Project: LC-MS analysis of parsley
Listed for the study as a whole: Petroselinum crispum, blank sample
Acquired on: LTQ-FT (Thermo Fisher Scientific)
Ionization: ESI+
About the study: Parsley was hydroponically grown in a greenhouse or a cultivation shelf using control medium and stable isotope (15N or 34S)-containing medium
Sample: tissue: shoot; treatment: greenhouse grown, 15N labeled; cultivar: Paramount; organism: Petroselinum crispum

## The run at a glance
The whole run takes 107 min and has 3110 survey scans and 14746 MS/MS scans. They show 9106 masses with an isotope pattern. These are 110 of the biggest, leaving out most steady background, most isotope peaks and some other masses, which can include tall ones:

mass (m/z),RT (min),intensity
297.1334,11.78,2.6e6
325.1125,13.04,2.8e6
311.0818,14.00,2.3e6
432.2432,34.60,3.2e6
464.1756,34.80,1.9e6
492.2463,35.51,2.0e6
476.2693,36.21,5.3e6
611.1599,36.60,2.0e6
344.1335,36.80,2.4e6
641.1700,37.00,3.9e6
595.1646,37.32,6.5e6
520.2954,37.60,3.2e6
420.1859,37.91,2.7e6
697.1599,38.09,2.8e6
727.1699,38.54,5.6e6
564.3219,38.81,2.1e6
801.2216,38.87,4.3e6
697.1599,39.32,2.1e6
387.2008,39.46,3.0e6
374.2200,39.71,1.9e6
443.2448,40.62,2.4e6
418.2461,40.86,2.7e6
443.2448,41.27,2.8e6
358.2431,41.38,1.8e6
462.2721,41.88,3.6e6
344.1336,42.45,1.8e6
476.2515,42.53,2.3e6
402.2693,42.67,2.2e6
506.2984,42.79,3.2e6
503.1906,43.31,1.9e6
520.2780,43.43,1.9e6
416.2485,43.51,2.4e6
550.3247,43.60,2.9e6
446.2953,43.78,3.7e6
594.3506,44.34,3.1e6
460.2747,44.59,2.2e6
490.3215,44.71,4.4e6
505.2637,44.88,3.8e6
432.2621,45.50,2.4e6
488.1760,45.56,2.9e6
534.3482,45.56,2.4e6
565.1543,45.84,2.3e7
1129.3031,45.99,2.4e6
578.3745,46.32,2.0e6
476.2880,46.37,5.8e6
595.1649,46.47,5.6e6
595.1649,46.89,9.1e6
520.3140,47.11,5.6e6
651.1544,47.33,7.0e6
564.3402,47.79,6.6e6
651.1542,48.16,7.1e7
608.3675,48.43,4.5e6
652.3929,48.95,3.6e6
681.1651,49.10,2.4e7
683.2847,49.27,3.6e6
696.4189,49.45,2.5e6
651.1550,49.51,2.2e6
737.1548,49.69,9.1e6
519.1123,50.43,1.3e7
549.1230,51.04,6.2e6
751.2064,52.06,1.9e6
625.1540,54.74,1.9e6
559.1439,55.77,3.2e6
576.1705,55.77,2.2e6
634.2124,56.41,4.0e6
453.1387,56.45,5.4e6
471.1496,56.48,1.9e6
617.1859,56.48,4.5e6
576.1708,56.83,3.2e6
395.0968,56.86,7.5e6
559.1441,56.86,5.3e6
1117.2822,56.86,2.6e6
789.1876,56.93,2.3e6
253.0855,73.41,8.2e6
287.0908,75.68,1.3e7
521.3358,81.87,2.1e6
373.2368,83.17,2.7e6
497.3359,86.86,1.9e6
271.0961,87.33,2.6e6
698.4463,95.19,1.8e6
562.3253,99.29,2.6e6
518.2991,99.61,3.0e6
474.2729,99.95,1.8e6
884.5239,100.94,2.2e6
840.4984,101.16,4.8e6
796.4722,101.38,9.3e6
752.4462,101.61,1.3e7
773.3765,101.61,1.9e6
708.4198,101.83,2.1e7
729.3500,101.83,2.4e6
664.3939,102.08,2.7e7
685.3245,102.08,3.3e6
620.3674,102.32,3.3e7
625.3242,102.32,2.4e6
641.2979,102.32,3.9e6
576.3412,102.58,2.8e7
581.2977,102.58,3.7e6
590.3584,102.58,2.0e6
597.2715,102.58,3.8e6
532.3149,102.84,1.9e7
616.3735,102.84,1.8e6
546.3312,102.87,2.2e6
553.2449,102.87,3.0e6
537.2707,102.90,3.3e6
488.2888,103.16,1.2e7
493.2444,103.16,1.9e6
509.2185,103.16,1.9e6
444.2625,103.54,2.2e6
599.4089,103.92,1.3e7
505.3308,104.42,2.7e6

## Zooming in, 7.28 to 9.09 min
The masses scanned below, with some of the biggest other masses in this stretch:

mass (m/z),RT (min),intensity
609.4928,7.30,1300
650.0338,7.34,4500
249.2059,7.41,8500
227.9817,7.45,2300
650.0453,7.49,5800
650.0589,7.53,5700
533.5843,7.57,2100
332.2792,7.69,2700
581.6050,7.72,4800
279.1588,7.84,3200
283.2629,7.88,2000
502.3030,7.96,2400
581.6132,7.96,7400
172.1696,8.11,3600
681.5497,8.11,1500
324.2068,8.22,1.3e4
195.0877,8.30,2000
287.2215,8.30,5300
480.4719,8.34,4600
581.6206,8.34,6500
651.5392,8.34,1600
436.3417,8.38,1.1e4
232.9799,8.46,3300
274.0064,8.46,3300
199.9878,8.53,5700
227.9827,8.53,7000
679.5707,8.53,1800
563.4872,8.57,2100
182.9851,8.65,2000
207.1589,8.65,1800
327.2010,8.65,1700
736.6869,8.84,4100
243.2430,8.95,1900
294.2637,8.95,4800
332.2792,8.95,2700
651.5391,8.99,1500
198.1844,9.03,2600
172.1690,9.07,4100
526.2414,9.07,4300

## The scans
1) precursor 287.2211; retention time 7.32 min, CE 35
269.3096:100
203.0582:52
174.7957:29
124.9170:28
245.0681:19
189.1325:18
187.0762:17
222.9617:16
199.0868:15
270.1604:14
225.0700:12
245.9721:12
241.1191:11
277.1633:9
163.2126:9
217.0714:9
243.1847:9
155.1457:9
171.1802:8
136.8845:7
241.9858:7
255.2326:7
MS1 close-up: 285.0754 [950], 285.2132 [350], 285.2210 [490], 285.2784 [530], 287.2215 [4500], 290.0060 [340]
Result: Tentative composition C16H31O4+. Some main peaks are unassigned, so the spectrum may be mixed.

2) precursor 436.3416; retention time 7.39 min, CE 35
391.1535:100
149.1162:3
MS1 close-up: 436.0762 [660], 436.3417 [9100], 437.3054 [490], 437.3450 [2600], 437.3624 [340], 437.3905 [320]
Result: Tentative composition C26H46NO4+. Some main peaks are unassigned, so the spectrum may be mixed.

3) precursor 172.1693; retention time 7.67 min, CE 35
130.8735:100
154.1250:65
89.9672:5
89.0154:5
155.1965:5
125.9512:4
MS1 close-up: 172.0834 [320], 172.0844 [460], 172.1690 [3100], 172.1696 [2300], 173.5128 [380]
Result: Tentative composition C10H22NO+. Some main peaks are unassigned, so the spectrum may be mixed.

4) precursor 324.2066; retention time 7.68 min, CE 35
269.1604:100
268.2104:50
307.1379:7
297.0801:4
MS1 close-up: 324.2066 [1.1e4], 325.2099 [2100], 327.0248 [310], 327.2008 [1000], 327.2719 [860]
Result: Tentative composition C20H26N3O+. This scan alone may not settle the call. Some main peaks are unassigned, so the spectrum may be mixed.

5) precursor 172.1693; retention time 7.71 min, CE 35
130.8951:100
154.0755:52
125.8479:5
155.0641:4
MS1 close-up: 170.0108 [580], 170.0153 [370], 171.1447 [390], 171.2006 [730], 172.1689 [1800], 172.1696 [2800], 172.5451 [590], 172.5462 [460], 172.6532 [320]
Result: Tentative composition C10H22NO+. Some main peaks are unassigned, so the spectrum may be mixed. The spectrum may be mixed.

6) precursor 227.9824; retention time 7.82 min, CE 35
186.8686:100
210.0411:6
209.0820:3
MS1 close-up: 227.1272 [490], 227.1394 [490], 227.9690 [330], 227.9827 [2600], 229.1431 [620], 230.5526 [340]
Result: Likely inorganic or metal-containing ion. This scan alone may not settle the call. (p = 0.78)

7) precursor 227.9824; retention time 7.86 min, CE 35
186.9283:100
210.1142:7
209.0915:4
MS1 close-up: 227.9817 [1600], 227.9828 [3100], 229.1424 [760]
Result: Likely inorganic or metal-containing ion. This scan alone may not settle the call. (p = 0.78)

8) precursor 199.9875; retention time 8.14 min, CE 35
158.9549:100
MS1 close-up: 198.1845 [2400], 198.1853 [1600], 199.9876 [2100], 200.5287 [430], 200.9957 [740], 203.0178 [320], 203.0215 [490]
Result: Likely inorganic or metal-containing ion. This scan alone may not settle the call. (p = 0.78)

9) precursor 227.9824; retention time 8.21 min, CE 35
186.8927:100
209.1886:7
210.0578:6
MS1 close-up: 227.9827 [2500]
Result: Likely inorganic or metal-containing ion. This scan alone may not settle the call. (p = 0.78)

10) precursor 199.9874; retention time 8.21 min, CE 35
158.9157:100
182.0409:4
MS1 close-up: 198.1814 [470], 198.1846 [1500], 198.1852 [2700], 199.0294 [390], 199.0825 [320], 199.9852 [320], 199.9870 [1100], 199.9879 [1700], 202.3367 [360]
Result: Likely inorganic or metal-containing ion. This scan alone may not settle the call. (p = 0.78)

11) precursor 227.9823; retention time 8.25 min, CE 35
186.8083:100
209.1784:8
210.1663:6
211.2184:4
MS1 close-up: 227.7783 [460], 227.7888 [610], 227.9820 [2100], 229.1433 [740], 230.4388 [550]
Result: Likely inorganic or metal-containing ion. This scan alone may not settle the call. (p = 0.78)

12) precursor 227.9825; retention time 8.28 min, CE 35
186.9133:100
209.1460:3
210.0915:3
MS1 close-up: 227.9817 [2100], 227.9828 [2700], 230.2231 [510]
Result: Likely inorganic or metal-containing ion. This scan alone may not settle the call. (p = 0.78)

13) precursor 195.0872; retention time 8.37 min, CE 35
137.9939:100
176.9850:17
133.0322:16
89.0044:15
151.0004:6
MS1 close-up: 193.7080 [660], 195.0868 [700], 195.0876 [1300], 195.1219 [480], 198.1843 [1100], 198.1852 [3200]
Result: Tentative composition C8H11N4O2+. This scan alone may not settle the call. Some main peaks are unassigned, so the spectrum may be mixed.

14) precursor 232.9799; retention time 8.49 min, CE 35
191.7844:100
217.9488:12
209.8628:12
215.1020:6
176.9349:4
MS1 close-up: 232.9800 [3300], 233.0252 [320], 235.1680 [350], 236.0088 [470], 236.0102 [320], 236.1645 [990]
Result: Likely inorganic or metal-containing ion. (p = 0.80)

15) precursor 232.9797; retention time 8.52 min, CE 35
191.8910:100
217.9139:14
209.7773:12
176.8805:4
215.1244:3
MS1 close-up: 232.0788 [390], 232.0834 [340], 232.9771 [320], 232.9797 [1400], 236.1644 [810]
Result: Likely inorganic or metal-containing ion. This scan alone may not settle the call. (p = 0.78)

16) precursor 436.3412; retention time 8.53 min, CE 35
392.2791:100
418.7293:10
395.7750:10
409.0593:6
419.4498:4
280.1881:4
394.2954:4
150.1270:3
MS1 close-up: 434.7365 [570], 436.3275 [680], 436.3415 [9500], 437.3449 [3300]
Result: Ranked ion formulas (unconfirmed): C26H46NO4+ 0.40.

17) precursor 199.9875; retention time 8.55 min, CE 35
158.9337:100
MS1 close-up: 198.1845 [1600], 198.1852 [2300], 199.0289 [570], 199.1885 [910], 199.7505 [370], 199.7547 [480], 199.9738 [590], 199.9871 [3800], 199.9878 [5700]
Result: Likely inorganic or metal-containing ion. (p = 0.65) The spectrum may be mixed.

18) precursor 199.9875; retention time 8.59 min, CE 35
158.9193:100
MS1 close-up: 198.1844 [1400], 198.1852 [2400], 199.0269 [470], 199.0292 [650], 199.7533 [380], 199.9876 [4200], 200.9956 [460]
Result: Likely inorganic or metal-containing ion. This scan alone may not settle the call. (p = 0.78)

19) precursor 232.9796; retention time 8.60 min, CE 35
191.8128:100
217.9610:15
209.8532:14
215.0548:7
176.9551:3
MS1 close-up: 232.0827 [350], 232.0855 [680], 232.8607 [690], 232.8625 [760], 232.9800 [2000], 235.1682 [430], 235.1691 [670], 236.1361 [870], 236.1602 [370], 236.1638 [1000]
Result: Likely inorganic or metal-containing ion. This scan alone may not settle the call. (p = 0.78)

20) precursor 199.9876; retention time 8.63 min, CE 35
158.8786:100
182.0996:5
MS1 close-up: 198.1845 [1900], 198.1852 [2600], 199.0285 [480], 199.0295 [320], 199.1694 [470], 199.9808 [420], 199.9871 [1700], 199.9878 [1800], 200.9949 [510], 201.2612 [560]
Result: Likely inorganic or metal-containing ion. This scan alone may not settle the call. (p = 0.78) The spectrum may be mixed.

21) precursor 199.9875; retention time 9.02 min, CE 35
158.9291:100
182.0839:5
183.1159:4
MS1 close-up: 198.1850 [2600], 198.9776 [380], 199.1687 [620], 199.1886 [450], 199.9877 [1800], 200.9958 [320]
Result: Likely inorganic or metal-containing ion. This scan alone may not settle the call. (p = 0.78)

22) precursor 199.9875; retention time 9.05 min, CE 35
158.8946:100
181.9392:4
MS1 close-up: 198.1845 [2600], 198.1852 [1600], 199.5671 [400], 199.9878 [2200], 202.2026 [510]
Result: Likely inorganic or metal-containing ion. This scan alone may not settle the call. (p = 0.78)

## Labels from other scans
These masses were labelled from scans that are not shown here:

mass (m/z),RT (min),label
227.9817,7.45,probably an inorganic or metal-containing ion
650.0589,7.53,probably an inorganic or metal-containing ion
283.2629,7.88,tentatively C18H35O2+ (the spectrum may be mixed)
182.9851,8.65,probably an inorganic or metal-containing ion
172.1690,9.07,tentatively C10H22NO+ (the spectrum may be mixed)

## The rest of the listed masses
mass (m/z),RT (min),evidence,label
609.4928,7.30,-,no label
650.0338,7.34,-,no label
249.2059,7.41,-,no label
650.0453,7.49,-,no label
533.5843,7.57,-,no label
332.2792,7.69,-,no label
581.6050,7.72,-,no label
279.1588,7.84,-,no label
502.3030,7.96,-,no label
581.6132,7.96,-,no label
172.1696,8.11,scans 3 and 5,tentatively C10H22NO+ (the spectrum may be mixed)
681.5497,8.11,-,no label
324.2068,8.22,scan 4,tentatively C20H26N3O+ (the spectrum may be mixed)
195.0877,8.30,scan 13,tentatively C8H11N4O2+ (the spectrum may be mixed)
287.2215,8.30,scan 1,tentatively C16H31O4+ (the spectrum may be mixed)
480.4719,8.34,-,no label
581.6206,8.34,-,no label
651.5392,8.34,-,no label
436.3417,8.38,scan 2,tentatively C26H46NO4+ (the spectrum may be mixed)
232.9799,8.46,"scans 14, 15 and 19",probably an inorganic or metal-containing ion
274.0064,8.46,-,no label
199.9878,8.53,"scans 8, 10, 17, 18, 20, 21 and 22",probably an inorganic or metal-containing ion
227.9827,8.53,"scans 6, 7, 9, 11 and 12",probably an inorganic or metal-containing ion
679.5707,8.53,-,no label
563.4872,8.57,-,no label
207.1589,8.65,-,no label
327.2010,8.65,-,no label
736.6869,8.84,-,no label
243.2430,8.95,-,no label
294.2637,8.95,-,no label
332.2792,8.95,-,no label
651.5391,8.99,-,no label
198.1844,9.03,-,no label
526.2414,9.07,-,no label